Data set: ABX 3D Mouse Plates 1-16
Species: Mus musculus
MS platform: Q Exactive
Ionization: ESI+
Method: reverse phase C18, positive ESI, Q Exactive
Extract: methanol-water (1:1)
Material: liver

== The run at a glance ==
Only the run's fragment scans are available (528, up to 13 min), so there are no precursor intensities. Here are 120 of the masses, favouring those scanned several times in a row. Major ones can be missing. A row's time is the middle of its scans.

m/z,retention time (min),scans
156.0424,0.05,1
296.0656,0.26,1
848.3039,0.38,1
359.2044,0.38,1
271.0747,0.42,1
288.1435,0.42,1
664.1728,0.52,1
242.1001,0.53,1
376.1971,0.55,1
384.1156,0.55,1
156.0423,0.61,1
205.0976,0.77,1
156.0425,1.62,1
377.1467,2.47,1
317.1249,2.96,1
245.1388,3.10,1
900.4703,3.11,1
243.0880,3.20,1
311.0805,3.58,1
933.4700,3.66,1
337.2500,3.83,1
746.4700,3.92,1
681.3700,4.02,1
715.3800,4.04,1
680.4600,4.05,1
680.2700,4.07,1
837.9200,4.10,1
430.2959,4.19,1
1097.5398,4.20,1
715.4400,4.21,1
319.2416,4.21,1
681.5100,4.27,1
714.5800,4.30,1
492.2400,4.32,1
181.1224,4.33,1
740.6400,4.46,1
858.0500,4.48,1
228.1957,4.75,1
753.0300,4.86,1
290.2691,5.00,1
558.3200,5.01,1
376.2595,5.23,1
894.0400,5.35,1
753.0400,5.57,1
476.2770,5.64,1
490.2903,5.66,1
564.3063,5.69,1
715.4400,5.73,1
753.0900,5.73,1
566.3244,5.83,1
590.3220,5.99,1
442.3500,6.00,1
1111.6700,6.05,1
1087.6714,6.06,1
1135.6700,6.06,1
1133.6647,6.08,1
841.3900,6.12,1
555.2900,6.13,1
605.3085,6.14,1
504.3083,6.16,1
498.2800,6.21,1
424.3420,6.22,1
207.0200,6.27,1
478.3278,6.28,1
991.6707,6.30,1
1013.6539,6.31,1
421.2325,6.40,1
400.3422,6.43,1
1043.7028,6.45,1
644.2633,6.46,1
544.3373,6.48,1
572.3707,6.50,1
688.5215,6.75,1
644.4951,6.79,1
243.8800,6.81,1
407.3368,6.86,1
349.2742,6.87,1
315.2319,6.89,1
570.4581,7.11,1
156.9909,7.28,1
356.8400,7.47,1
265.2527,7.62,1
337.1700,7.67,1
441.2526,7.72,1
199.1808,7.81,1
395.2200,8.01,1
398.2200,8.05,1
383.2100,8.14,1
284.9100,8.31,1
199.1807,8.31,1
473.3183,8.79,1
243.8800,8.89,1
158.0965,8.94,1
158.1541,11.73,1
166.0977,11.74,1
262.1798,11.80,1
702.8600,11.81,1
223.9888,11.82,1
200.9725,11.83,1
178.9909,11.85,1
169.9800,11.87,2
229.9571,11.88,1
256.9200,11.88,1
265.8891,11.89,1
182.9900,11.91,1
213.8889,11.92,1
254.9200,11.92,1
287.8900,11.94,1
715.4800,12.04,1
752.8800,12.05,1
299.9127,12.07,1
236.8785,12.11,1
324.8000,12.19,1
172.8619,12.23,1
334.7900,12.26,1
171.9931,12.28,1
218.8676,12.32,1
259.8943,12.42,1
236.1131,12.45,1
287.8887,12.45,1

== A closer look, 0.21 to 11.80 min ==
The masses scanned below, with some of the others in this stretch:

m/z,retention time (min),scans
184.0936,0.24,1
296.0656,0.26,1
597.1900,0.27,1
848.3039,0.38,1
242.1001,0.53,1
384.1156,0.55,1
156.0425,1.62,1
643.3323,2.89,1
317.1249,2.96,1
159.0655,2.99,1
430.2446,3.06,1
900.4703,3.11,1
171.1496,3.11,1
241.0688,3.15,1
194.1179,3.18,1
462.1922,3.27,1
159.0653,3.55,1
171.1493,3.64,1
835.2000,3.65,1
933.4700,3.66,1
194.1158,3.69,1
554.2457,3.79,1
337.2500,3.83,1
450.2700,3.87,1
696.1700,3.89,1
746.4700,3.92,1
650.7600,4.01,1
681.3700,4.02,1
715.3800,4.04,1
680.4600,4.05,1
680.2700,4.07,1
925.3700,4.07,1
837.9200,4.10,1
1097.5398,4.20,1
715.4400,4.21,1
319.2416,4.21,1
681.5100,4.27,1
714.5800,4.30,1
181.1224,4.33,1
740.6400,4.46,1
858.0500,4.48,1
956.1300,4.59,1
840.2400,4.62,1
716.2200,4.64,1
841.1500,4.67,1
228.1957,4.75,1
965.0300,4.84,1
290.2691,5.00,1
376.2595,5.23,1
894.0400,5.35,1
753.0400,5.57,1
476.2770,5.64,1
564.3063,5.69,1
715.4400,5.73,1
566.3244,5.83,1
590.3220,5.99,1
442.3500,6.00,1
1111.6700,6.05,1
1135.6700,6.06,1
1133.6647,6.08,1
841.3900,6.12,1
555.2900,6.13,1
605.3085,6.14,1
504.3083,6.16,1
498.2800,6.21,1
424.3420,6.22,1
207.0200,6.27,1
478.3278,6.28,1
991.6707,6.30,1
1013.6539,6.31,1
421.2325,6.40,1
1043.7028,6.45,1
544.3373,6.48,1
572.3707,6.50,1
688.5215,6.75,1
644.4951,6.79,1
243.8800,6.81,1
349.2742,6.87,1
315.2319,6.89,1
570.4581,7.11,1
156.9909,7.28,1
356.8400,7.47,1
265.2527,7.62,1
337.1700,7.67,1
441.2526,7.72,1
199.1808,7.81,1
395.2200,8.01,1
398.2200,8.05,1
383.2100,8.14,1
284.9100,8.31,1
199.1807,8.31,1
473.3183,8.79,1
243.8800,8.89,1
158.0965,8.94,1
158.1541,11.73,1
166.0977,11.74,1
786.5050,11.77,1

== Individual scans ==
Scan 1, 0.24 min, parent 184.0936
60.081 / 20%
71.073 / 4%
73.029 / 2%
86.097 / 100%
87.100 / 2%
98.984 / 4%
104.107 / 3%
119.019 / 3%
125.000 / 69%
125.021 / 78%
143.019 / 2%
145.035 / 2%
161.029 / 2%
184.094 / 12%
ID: Tentative composition C7H15NNaO3+. The call may need more than this one scan. Confidence 0.55.
Chance of each structure for C7H16NO3 [M+Na]+:
  Carnitine, C[N+](C)(C)CC(O)CC(=O)O, p=0.25
  other, p=0.75
Peak formulas, by exact mass:
  m/z 60.081 C3H10N+
  m/z 86.097 C5H12N+ (C2H3NaO3 lost)
  m/z 125.021 C4H6NaO3+ (C3H9N lost)
  m/z 184.094 C7H15NNaO3+ precursor

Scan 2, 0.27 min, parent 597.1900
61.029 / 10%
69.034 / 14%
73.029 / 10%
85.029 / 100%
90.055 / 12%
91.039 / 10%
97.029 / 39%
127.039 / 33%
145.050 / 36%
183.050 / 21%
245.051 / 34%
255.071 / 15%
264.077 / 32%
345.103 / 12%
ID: Fragments with one fitting formula: 127.039 C6H7O3+, 97.029 C5H5O2+, 91.039 C3H7O3+, 90.055 C3H8NO2+, 85.029 C4H5O2+, 73.029 C3H5O2+, 69.034 C4H5O+, 61.029 C2H5O2+. Candidate ion formulas, none certain: C30H33N2O9S+, score 0.18. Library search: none.

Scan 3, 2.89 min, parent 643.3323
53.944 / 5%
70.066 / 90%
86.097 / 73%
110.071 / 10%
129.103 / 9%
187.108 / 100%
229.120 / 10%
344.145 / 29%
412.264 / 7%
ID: Fragments with one fitting formula: 129.103 C6H13N2O+, 110.071 C5H8N3+, 86.097 C5H12N+, 70.066 C4H8N+. Commonly read as 86.097 (leucine or isoleucine immonium), 70.066 (proline immonium), though other structures fit. Formula: undetermined. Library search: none.

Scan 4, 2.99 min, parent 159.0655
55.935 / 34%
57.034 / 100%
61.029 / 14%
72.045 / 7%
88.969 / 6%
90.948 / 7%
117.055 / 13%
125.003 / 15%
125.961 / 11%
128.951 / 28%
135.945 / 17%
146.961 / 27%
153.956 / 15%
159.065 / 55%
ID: Tentative composition C7H11O4+.

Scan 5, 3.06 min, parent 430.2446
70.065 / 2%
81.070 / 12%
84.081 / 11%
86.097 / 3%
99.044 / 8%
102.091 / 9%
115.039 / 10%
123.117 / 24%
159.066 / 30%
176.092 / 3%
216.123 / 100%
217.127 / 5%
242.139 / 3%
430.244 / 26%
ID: Likely COC(=O)CCC(=O)OCCN1C(C)(C)CC(OC(=O)CCC(=O)OC)CC1(C)C (C21H35NO8, [M+H]+). Confidence 0.78. Likely class: Carboxylic acids and derivatives.
Chance of each structure for C21H35NO8 [M+H]+:
  COC(=O)CCC(=O)OCCN1C(C)(C)CC(OC(=O)CCC(=O)OC)CC1(C)C, p=0.78
  other, p=0.22
Peak formulas, by exact mass:
  m/z 81.070 C6H9+
  m/z 84.081 C5H10N+ tetrahydropyridinium (piperidine type)
  m/z 99.044 C5H7O2+
  m/z 102.091 C5H12NO+
  m/z 115.039 C5H7O3+ (piece *C(=O)CCC(=O)OC)
  m/z 123.117 C9H15+
  m/z 159.066 C7H11O4+ (piece *CCOC(=O)CCC(=O)OC)
  m/z 216.123 C10H18NO4+
  m/z 430.244 C21H36NO8+ precursor

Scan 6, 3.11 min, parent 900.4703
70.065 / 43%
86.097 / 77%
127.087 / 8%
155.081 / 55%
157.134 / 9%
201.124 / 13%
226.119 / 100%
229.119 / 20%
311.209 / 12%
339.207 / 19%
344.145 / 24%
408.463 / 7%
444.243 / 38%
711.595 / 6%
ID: Fragments with one fitting formula: 157.134 C8H17N2O+, 127.087 C6H11N2O+, 86.097 C5H12N+, 70.065 C4H8N+. Commonly read as 86.097 (leucine or isoleucine immonium), 70.065 (proline immonium), though other structures fit. Formula: undetermined. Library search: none.

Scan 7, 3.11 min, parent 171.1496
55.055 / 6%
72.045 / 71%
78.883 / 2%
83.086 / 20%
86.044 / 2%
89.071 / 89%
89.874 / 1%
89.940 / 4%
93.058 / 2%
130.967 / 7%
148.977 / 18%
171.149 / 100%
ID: C9H19N2O+; most likely C9H18N2O as [M+H]+. No structure assigned. Confidence 0.90.
Chance of each structure for C9H18N2O [M+H]+:
  3-Cyclohexyl-1,1-dimethylurea, CN(C)C(=O)NC1CCCCC1, p=0.28
  other, p=0.72
Peak formulas, by exact mass:
  m/z 55.055 C4H7+
  m/z 72.045 C3H6NO+ (C6H13N lost)
  m/z 83.086 C6H11+ (C3H8N2O lost)
  m/z 89.071 C3H9N2O+ (C6H10 lost)
  m/z 171.149 C9H19N2O+ precursor

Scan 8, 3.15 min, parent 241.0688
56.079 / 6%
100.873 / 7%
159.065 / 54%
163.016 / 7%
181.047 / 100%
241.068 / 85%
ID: [M+Na]+ of C9H14O6; best candidate, uncertain: triacetin, CC(=O)OCC(COC(C)=O)OC(C)=O. Confidence 0.58.
Chance of each structure for C9H14O6 [M+Na]+:
  triacetin, CC(=O)OCC(COC(C)=O)OC(C)=O, p=0.58
  dimethyl 3-acetyloxypentanedioate, COC(=O)CC(CC(=O)OC)OC(C)=O, p=0.04
  other, p=0.38
Peak formulas, by exact mass:
  m/z 159.065 C7H11O4+ (C2H3NaO2 lost)
  m/z 181.047 C7H10NaO4+ (C2H4O2 lost)
  m/z 241.068 C9H14NaO6+ precursor

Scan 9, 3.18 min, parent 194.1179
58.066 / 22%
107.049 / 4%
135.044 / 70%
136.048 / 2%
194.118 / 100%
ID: [M]+ of C11H16NO2; best candidate, uncertain: (4-carboxyphenyl)methyl-trimethylazanium, C[N+](C)(C)Cc1ccc(C(=O)O)cc1. Confidence 0.58.
Chance of each structure for C11H16NO2 [M]+:
  (4-carboxyphenyl)methyl-trimethylazanium, C[N+](C)(C)Cc1ccc(C(=O)O)cc1, p=0.58
  (3-carboxyphenyl)methyl-trimethylazanium, C[N+](C)(C)Cc1cccc(C(=O)O)c1, p=0.06
  other, p=0.36
Peak formulas, by exact mass:
  m/z 58.066 C3H8N+
  m/z 107.049 C7H7O+ (C4H9NO lost)
  m/z 135.044 C8H7O2+ (C3H9N lost)
  m/z 194.118 C11H16NO2+ precursor

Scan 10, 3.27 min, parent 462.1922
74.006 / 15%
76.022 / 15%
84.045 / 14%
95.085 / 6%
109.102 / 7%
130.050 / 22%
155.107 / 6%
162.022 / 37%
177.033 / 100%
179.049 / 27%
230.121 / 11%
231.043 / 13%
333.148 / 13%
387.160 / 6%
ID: C19H32N3O8S+; most likely C19H31N3O8S as [M+H]+. No structure assigned. Confidence 0.88. Likely class: Carboxylic acids and derivatives.
Peak formulas, by exact mass:
  m/z 74.006 C2H4NS+
  m/z 76.022 C2H6NS+
  m/z 84.045 C4H6NO+
  m/z 95.085 C7H11+
  m/z 109.102 C8H13+
  m/z 130.050 C5H8NO3+
  m/z 155.107 C9H15O2+
  m/z 162.022 C5H8NO3S+
  m/z 230.121 C11H20NO2S+
  m/z 333.148 C14H25N2O5S+
  m/z 387.160 C17H27N2O6S+ (C2H5NO2 lost)

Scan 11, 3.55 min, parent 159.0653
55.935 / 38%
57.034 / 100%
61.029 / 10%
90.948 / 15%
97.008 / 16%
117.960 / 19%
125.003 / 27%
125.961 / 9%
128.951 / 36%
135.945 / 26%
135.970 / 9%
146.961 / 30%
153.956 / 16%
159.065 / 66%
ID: Tentative composition C7H11O4+.

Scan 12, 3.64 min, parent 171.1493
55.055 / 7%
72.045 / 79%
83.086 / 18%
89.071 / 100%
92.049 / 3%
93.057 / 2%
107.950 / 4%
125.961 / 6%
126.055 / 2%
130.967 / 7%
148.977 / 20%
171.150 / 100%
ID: C9H19N2O+; most likely C9H18N2O as [M+H]+. No structure assigned. Confidence 0.89.
Chance of each structure for C9H18N2O [M+H]+:
  3-Cyclohexyl-1,1-dimethylurea, CN(C)C(=O)NC1CCCCC1, p=0.28
  other, p=0.72
Peak formulas, by exact mass:
  m/z 55.055 C4H7+
  m/z 72.045 C3H6NO+ (C6H13N lost)
  m/z 83.086 C6H11+ (C3H8N2O lost)
  m/z 89.071 C3H9N2O+ (C6H10 lost)
  m/z 171.150 C9H19N2O+ precursor

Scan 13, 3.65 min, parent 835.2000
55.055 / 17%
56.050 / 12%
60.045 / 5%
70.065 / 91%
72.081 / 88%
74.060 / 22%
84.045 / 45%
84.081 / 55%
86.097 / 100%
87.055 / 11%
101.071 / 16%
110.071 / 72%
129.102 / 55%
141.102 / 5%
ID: Fragments with one fitting formula: 129.102 C6H13N2O+, 110.071 C5H8N3+, 101.071 C4H9N2O+, 87.055 C3H7N2O+, 86.097 C5H12N+, 84.081 C5H10N+, 84.045 C4H6NO+, 74.060 C3H8NO+, 72.081 C4H10N+, 70.065 C4H8N+, 56.050 C3H6N+, 55.055 C4H7+. Commonly read as 110.071 (histidine immonium), 86.097 (leucine or isoleucine immonium), 84.081 (lysine or pipecolate immonium), though other structures fit. Formula: undetermined. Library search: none.

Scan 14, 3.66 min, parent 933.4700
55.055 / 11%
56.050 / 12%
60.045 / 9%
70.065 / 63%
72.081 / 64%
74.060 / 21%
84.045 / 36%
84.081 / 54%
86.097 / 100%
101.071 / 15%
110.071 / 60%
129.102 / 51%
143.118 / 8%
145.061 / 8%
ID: Fragments with one fitting formula: 145.061 C5H9N2O3+, 143.118 C7H15N2O+, 129.102 C6H13N2O+, 110.071 C5H8N3+, 101.071 C4H9N2O+, 86.097 C5H12N+, 84.081 C5H10N+, 84.045 C4H6NO+, 74.060 C3H8NO+, 72.081 C4H10N+, 70.065 C4H8N+, 60.045 C2H6NO+, 56.050 C3H6N+, 55.055 C4H7+. Commonly read as 110.071 (histidine immonium), 86.097 (leucine or isoleucine immonium), 84.081 (lysine or pipecolate immonium), though other structures fit. Formula: undetermined. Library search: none.

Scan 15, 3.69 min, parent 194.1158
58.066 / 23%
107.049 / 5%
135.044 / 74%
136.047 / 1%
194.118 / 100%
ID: C11H16NO2+; most likely C11H15NO2 as [M+H]+. No structure assigned. Confidence 0.85.
Chance of each structure for C11H15NO2 [M+H]+:
  Butyl 4-aminobenzoate, CCCCOC(=O)c1ccc(N)cc1, p=0.28
  pentyl pyridine-4-carboxylate, CCCCCOC(=O)c1ccncc1, p=0.05
  other, p=0.67
Peak formulas, by exact mass:
  m/z 58.066 C3H8N+
  m/z 107.049 C7H7O+ (C4H9NO lost)
  m/z 135.044 C8H7O2+ (C3H9N lost)
  m/z 194.118 C11H16NO2+ precursor

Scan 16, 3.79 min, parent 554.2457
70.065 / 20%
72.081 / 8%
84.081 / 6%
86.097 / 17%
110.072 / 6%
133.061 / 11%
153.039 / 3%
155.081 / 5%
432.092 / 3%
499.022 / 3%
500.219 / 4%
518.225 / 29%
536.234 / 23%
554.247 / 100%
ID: Neutral losses: H2O to 536.234, 2 H2O to 518.225. Fragments with one fitting formula: 110.072 C5H8N3+, 86.097 C5H12N+, 84.081 C5H10N+, 72.081 C4H10N+, 70.065 C4H8N+. Commonly read as 110.072 (histidine immonium), 86.097 (leucine or isoleucine immonium), 84.081 (lysine or pipecolate immonium), though other structures fit. Candidate ion formulas, none certain: C30H34F2N3O5+, score 0.17. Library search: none.

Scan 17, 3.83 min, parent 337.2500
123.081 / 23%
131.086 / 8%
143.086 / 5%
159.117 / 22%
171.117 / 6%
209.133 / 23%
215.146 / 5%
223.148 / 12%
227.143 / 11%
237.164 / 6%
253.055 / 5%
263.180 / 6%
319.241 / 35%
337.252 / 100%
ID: Fragments with one fitting formula: 171.117 C13H15+, 159.117 C12H15+, 143.086 C11H11+, 131.086 C10H11+, 123.081 C8H11O+. Candidate ion formulas, none certain: C22H34NaO+, score 0.12. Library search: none.

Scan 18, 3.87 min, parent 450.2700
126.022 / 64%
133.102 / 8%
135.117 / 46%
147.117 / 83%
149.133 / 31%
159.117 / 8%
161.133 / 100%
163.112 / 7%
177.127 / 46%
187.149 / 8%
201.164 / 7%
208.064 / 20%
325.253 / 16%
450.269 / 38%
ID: Tentatively CC(CC(=O)NCCS(=O)(=O)O)C1CCC2C3C(O)CC4CC(O)CCC4(C)C3CCC12C or a related isomer (C25H43NO6S, [M+H-2H2O]+). Confidence 0.67. Likely class: Steroids and steroid derivatives.
Peak formulas, by exact mass:
  m/z 126.022 C2H8NO3S+
  m/z 133.102 C10H13+
  m/z 135.117 C10H15+
  m/z 147.117 C11H15+
  m/z 149.133 C11H17+
  m/z 159.117 C12H15+
  m/z 161.133 C12H17+
  m/z 163.112 C11H15O+
  m/z 177.127 C12H17O+
  m/z 187.149 C14H19+
  m/z 201.164 C15H21+
  m/z 208.064 C7H14NO4S+
  m/z 325.253 C23H33O+
  m/z 450.269 C25H40NO4S+ precursor

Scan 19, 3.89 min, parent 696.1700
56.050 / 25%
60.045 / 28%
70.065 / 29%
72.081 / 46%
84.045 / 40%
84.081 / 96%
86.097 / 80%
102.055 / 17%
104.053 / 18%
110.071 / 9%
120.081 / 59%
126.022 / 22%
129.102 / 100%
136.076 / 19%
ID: Fragments with one fitting formula: 136.076 C8H10NO+, 129.102 C6H13N2O+, 120.081 C8H10N+, 110.071 C5H8N3+, 102.055 C4H8NO2+, 86.097 C5H12N+, 84.081 C5H10N+, 84.045 C4H6NO+, 72.081 C4H10N+, 70.065 C4H8N+, 60.045 C2H6NO+, 56.050 C3H6N+. Commonly read as 136.076 (tyrosine immonium), 120.081 (phenylalanine immonium), 86.097 (leucine or isoleucine immonium), though other structures fit. Formula: undetermined. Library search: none.

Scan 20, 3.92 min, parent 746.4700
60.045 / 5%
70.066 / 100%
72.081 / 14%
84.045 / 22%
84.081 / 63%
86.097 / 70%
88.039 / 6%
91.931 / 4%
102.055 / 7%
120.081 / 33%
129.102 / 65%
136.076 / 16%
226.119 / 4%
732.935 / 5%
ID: Fragments with one fitting formula: 136.076 C8H10NO+, 129.102 C6H13N2O+, 120.081 C8H10N+, 102.055 C4H8NO2+, 88.039 C3H6NO2+, 86.097 C5H12N+, 84.081 C5H10N+, 84.045 C4H6NO+, 72.081 C4H10N+, 70.066 C4H8N+. Commonly read as 136.076 (tyrosine immonium), 120.081 (phenylalanine immonium), 86.097 (leucine or isoleucine immonium), though other structures fit. Formula: undetermined. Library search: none.

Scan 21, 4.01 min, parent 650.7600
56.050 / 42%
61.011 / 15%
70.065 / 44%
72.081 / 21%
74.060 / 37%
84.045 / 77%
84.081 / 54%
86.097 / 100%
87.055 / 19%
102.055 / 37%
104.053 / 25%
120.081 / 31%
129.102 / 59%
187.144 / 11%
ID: Fragments with one fitting formula: 129.102 C6H13N2O+, 120.081 C8H10N+, 102.055 C4H8NO2+, 87.055 C3H7N2O+, 86.097 C5H12N+, 84.081 C5H10N+, 84.045 C4H6NO+, 74.060 C3H8NO+, 72.081 C4H10N+, 70.065 C4H8N+, 56.050 C3H6N+. Commonly read as 120.081 (phenylalanine immonium), 86.097 (leucine or isoleucine immonium), 84.081 (lysine or pipecolate immonium), though other structures fit. Formula: undetermined. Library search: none.

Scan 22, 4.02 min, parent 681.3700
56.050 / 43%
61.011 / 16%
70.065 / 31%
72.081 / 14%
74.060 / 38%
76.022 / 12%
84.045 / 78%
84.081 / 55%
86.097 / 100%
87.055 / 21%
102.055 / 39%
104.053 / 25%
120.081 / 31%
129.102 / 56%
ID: Fragments with one fitting formula: 129.102 C6H13N2O+, 120.081 C8H10N+, 102.055 C4H8NO2+, 87.055 C3H7N2O+, 86.097 C5H12N+, 84.081 C5H10N+, 84.045 C4H6NO+, 74.060 C3H8NO+, 72.081 C4H10N+, 70.065 C4H8N+, 56.050 C3H6N+. Commonly read as 120.081 (phenylalanine immonium), 86.097 (leucine or isoleucine immonium), 84.081 (lysine or pipecolate immonium), though other structures fit. Formula: undetermined. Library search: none.

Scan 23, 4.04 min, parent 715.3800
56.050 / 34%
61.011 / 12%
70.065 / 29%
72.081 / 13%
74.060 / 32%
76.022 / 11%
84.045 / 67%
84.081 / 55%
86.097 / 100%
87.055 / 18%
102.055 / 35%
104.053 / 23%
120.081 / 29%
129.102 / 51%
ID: Fragments with one fitting formula: 129.102 C6H13N2O+, 120.081 C8H10N+, 102.055 C4H8NO2+, 87.055 C3H7N2O+, 86.097 C5H12N+, 84.081 C5H10N+, 84.045 C4H6NO+, 74.060 C3H8NO+, 72.081 C4H10N+, 70.065 C4H8N+, 56.050 C3H6N+. Commonly read as 120.081 (phenylalanine immonium), 86.097 (leucine or isoleucine immonium), 84.081 (lysine or pipecolate immonium), though other structures fit. Formula: undetermined. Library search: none.

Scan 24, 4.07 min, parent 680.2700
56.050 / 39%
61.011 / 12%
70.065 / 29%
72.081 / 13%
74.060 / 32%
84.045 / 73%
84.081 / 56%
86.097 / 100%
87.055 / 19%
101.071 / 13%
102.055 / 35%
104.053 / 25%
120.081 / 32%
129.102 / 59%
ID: Fragments with one fitting formula: 129.102 C6H13N2O+, 120.081 C8H10N+, 102.055 C4H8NO2+, 101.071 C4H9N2O+, 87.055 C3H7N2O+, 86.097 C5H12N+, 84.081 C5H10N+, 84.045 C4H6NO+, 74.060 C3H8NO+, 72.081 C4H10N+, 70.065 C4H8N+, 56.050 C3H6N+. Commonly read as 120.081 (phenylalanine immonium), 86.097 (leucine or isoleucine immonium), 84.081 (lysine or pipecolate immonium), though other structures fit. Candidate ion formulas, none certain: C33H42N7O5S2+, score 0.09. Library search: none.

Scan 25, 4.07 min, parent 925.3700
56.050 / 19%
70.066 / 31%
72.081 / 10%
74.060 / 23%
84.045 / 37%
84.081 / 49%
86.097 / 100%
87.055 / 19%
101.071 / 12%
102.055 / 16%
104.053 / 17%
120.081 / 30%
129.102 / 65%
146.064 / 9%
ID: Fragments with one fitting formula: 129.102 C6H13N2O+, 120.081 C8H10N+, 102.055 C4H8NO2+, 101.071 C4H9N2O+, 87.055 C3H7N2O+, 86.097 C5H12N+, 84.081 C5H10N+, 84.045 C4H6NO+, 74.060 C3H8NO+, 72.081 C4H10N+, 70.066 C4H8N+, 56.050 C3H6N+. Commonly read as 120.081 (phenylalanine immonium), 86.097 (leucine or isoleucine immonium), 84.081 (lysine or pipecolate immonium), though other structures fit. Formula: undetermined. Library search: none.

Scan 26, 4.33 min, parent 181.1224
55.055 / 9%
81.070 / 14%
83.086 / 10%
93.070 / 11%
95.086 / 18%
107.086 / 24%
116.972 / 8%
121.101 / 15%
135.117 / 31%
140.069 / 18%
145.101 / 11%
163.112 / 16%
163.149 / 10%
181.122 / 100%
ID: Formula C11H16O2, ion [M+H]+. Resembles Dihydroactinidiolide (CC1(C)CCCC2(C)OC(=O)C=C12) but not peak for peak; possibly an isomer. (Organoheterocyclic compounds / Benzofurans).
Peak formulas, by exact mass:
  m/z 55.055 C4H7+
  m/z 81.070 C6H9+
  m/z 83.086 C6H11+ (C5H6O2 lost)
  m/z 93.070 C7H9+ (C4H8O2 lost)
  m/z 95.086 C7H11+ (C4H6O2 lost)
  m/z 107.086 C8H11+ (C3H6O2 lost)
  m/z 121.101 C9H13+ (C2H4O2 lost)
  m/z 135.117 C10H15+ (CH2O2 lost)
  m/z 145.101 C11H13+ (2 H2O lost)
  m/z 163.112 C11H15O+ (H2O lost)
  m/z 181.122 C11H17O2+ precursor

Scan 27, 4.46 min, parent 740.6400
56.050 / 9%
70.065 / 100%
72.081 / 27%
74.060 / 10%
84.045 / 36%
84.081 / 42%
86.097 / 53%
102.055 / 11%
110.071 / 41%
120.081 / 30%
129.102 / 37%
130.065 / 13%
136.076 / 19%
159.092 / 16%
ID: Fragments with one fitting formula: 159.092 C10H11N2+, 136.076 C8H10NO+, 130.065 C9H8N+, 129.102 C6H13N2O+, 120.081 C8H10N+, 110.071 C5H8N3+, 102.055 C4H8NO2+, 86.097 C5H12N+, 84.081 C5H10N+, 84.045 C4H6NO+, 74.060 C3H8NO+, 72.081 C4H10N+, 70.065 C4H8N+, 56.050 C3H6N+. Commonly read as 159.092 (tryptophan immonium), 136.076 (tyrosine immonium), 120.081 (phenylalanine immonium), though other structures fit. Formula: undetermined. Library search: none.

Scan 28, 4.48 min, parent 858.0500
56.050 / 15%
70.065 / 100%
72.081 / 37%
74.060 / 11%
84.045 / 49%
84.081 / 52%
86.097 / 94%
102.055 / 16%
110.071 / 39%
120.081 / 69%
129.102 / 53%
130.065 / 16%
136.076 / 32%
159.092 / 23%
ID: Fragments with one fitting formula: 159.092 C10H11N2+, 136.076 C8H10NO+, 130.065 C9H8N+, 129.102 C6H13N2O+, 120.081 C8H10N+, 110.071 C5H8N3+, 102.055 C4H8NO2+, 86.097 C5H12N+, 84.081 C5H10N+, 84.045 C4H6NO+, 74.060 C3H8NO+, 72.081 C4H10N+, 70.065 C4H8N+, 56.050 C3H6N+. Commonly read as 159.092 (tryptophan immonium), 136.076 (tyrosine immonium), 130.065 (indole methylene), though other structures fit. Formula: undetermined. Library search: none.

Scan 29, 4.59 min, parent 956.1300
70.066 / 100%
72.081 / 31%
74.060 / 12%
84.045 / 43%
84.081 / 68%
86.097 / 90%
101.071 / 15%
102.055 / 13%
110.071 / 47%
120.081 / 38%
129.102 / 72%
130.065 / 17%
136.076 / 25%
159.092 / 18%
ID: Fragments with one fitting formula: 159.092 C10H11N2+, 136.076 C8H10NO+, 130.065 C9H8N+, 129.102 C6H13N2O+, 120.081 C8H10N+, 110.071 C5H8N3+, 102.055 C4H8NO2+, 101.071 C4H9N2O+, 86.097 C5H12N+, 84.081 C5H10N+, 84.045 C4H6NO+, 74.060 C3H8NO+, 72.081 C4H10N+, 70.066 C4H8N+. Commonly read as 159.092 (tryptophan immonium), 136.076 (tyrosine immonium), 130.065 (indole methylene), though other structures fit. Formula: undetermined. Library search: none.

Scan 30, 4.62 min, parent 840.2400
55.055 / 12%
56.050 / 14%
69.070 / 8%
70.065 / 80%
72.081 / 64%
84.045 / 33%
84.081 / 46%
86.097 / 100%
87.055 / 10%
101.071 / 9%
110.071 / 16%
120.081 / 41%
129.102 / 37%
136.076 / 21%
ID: Fragments with one fitting formula: 136.076 C8H10NO+, 129.102 C6H13N2O+, 120.081 C8H10N+, 110.071 C5H8N3+, 101.071 C4H9N2O+, 87.055 C3H7N2O+, 86.097 C5H12N+, 84.081 C5H10N+, 84.045 C4H6NO+, 72.081 C4H10N+, 70.065 C4H8N+, 69.070 C5H9+, 56.050 C3H6N+, 55.055 C4H7+. Commonly read as 136.076 (tyrosine immonium), 120.081 (phenylalanine immonium), 110.071 (histidine immonium), though other structures fit. Formula: undetermined. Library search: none.

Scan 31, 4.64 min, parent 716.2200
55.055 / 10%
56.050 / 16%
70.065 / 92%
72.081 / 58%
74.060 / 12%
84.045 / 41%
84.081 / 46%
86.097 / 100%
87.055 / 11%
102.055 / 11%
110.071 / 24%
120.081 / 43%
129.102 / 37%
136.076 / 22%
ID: Fragments with one fitting formula: 136.076 C8H10NO+, 129.102 C6H13N2O+, 120.081 C8H10N+, 110.071 C5H8N3+, 102.055 C4H8NO2+, 87.055 C3H7N2O+, 86.097 C5H12N+, 84.081 C5H10N+, 84.045 C4H6NO+, 74.060 C3H8NO+, 72.081 C4H10N+, 70.065 C4H8N+, 56.050 C3H6N+, 55.055 C4H7+. Commonly read as 136.076 (tyrosine immonium), 120.081 (phenylalanine immonium), 110.071 (histidine immonium), though other structures fit. Formula: undetermined. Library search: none.

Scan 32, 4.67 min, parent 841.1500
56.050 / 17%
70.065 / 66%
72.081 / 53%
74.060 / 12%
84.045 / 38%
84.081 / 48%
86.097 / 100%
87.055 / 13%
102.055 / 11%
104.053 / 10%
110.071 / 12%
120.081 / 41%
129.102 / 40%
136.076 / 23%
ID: Fragments with one fitting formula: 136.076 C8H10NO+, 129.102 C6H13N2O+, 120.081 C8H10N+, 110.071 C5H8N3+, 102.055 C4H8NO2+, 87.055 C3H7N2O+, 86.097 C5H12N+, 84.081 C5H10N+, 84.045 C4H6NO+, 74.060 C3H8NO+, 72.081 C4H10N+, 70.065 C4H8N+, 56.050 C3H6N+. Commonly read as 136.076 (tyrosine immonium), 120.081 (phenylalanine immonium), 86.097 (leucine or isoleucine immonium), though other structures fit. Formula: undetermined. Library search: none.

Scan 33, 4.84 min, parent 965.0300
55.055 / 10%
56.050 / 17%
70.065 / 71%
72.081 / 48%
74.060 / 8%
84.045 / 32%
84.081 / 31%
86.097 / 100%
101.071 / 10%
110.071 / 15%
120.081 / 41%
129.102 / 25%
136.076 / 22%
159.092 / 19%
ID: Fragments with one fitting formula: 159.092 C10H11N2+, 136.076 C8H10NO+, 129.102 C6H13N2O+, 120.081 C8H10N+, 110.071 C5H8N3+, 101.071 C4H9N2O+, 86.097 C5H12N+, 84.081 C5H10N+, 84.045 C4H6NO+, 74.060 C3H8NO+, 72.081 C4H10N+, 70.065 C4H8N+, 56.050 C3H6N+, 55.055 C4H7+. Commonly read as 159.092 (tryptophan immonium), 136.076 (tyrosine immonium), 120.081 (phenylalanine immonium), though other structures fit. Formula: undetermined. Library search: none.

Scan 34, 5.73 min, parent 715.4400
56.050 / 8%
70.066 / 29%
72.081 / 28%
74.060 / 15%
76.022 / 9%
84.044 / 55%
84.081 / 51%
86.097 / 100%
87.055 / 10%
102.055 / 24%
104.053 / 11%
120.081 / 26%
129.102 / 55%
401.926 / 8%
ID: Fragments with one fitting formula: 129.102 C6H13N2O+, 120.081 C8H10N+, 102.055 C4H8NO2+, 87.055 C3H7N2O+, 86.097 C5H12N+, 84.081 C5H10N+, 84.044 C4H6NO+, 74.060 C3H8NO+, 72.081 C4H10N+, 70.066 C4H8N+, 56.050 C3H6N+. Commonly read as 120.081 (phenylalanine immonium), 86.097 (leucine or isoleucine immonium), 84.081 (lysine or pipecolate immonium), though other structures fit. Formula: undetermined. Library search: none.

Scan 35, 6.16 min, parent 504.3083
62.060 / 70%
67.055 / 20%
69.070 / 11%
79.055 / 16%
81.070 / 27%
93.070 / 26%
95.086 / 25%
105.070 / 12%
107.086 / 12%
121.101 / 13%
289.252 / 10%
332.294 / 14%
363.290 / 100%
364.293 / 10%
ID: Level 3: LPE 20:3 | C25H46NO7P | [M+H]+.
Peak formulas, by exact mass:
  m/z 62.060 C2H8NO+
  m/z 67.055 C5H7+
  m/z 69.070 C5H9+
  m/z 79.055 C6H7+
  m/z 81.070 C6H9+
  m/z 93.070 C7H9+
  m/z 95.086 C7H11+
  m/z 105.070 C8H9+
  m/z 107.086 C8H11+
  m/z 121.101 C9H13+
  m/z 332.294 C22H38NO+
  m/z 363.290 C23H39O3+

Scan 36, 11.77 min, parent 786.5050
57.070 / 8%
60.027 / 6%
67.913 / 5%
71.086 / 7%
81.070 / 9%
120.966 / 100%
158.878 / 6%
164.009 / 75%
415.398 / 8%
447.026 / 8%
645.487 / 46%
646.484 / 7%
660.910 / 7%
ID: Ion formula C43H74NNaO8P+; adduct and structure open. Confidence 0.93. Likely class: Glycerophospholipids.
Peak formulas, by exact mass:
  m/z 57.070 C4H9+
  m/z 71.086 C5H11+
  m/z 81.070 C6H9+
  m/z 164.009 C2H8NNaO4P+

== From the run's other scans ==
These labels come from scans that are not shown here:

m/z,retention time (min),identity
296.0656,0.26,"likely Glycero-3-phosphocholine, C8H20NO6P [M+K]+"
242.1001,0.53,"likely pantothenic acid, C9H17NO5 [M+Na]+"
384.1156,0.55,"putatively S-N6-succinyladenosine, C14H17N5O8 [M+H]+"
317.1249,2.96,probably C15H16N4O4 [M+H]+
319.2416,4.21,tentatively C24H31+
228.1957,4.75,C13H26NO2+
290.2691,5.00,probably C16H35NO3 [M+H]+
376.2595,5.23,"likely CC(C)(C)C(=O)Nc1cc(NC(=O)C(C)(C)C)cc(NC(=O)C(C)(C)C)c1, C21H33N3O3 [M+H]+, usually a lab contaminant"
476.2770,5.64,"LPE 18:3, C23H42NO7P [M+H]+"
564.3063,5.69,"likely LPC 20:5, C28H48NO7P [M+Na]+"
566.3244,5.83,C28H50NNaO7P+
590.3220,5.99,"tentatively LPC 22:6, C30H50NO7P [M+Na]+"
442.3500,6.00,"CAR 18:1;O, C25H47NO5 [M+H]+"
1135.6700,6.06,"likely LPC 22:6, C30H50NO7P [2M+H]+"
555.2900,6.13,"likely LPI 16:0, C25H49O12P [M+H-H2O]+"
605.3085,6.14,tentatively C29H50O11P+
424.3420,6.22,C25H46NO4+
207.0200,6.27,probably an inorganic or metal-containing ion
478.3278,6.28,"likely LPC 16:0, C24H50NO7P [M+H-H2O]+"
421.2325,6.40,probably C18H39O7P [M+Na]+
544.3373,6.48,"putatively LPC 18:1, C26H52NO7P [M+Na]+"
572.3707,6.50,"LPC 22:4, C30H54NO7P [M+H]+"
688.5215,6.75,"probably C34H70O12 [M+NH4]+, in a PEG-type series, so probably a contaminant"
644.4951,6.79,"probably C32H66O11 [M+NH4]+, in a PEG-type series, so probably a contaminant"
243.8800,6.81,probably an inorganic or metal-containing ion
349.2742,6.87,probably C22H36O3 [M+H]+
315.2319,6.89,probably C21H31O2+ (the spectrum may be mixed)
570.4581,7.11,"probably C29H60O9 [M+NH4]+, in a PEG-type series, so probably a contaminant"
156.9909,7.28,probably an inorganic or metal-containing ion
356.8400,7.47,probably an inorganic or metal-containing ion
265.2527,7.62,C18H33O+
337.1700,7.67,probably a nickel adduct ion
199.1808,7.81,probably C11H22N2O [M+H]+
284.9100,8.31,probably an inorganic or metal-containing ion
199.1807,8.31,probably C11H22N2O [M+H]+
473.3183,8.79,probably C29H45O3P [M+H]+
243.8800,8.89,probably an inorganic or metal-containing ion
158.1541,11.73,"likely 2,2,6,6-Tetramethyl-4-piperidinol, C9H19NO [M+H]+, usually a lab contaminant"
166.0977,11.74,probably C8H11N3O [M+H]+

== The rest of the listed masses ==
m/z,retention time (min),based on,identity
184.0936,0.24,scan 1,tentatively C7H15NNaO3+
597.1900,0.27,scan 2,unassigned
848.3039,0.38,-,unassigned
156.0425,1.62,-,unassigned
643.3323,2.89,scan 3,unassigned
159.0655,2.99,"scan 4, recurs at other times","tentatively C7H11O4+ (perhaps background, or a peak's tail)"
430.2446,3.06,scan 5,"likely COC(=O)CCC(=O)OCCN1C(C)(C)CC(OC(=O)CCC(=O)OC)CC1(C)C, C21H35NO8 [M+H]+, usually a lab contaminant"
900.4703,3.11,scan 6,unassigned
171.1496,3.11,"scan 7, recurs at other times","probably C9H18N2O [M+H]+ (perhaps background, or a peak's tail)"
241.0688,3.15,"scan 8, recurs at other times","tentatively triacetin, C9H14O6 [M+Na]+ (perhaps background, or a peak's tail)"
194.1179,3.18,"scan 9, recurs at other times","tentatively (4-carboxyphenyl)methyl-trimethylazanium, C11H16NO2 [M]+, usually a lab contaminant (perhaps background, or a peak's tail)"
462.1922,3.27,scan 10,probably C19H31N3O8S [M+H]+
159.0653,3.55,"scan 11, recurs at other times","tentatively C7H11O4+ (perhaps background, or a peak's tail)"
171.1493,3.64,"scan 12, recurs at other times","probably C9H18N2O [M+H]+ (perhaps background, or a peak's tail)"
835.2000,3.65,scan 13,unassigned
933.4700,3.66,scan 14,unassigned
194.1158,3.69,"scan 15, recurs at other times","probably C11H15NO2 [M+H]+ (perhaps background, or a peak's tail)"
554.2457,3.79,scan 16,unassigned
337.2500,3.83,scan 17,unassigned
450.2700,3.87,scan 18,"tentatively CC(CC(=O)NCCS(=O)(=O)O)C1CCC2C3C(O)CC4CC(O)CCC4(C)C3CCC12C or an isomer, C25H43NO6S [M+H-2H2O]+"
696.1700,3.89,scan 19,unassigned
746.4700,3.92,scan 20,unassigned
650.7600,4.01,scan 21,unassigned
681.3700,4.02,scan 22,unassigned
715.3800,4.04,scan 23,unassigned
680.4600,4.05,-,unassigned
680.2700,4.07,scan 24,unassigned
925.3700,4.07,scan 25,unassigned
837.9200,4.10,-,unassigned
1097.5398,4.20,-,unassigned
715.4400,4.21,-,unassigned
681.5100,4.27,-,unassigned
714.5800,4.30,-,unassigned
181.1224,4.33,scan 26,"tentatively Dihydroactinidiolide or an isomer, C11H16O2 [M+H]+"
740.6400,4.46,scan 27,unassigned
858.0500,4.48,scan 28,unassigned
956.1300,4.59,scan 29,unassigned
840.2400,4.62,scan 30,unassigned
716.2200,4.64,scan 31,unassigned
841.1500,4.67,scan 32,unassigned
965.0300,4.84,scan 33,unassigned
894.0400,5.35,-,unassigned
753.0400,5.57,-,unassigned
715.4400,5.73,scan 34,unassigned
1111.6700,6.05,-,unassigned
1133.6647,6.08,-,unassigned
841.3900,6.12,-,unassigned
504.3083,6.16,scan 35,"LPE 20:3, C25H46NO7P [M+H]+"
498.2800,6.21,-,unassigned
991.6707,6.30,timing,probably [2M+H]+ of the molecule that gives 478.3278 (likely LPC 16:0)
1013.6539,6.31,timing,probably [2M+Na]+ of the molecule that gives 478.3278 (likely LPC 16:0)
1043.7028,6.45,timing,probably [2M+H]+ of the molecule that gives 544.3373 (putatively LPC 18:1)
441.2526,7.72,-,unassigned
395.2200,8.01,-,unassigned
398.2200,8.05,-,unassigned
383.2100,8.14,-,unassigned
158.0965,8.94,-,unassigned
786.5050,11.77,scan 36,C43H74NNaO8P+

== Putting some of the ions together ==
- At 6.28 min, 3 masses probably come from one molecule, likely LPC 16:0 (C24H50NO7P): 478.3278 [M+H-H2O]+, 991.6707 [2M+H]+ and 1013.6539 [2M+Na]+.
- At 6.48 min, 2 masses probably come from one molecule, putatively LPC 18:1 (C26H52NO7P): 544.3373 [M+Na]+ and 1043.7028 [2M+H]+.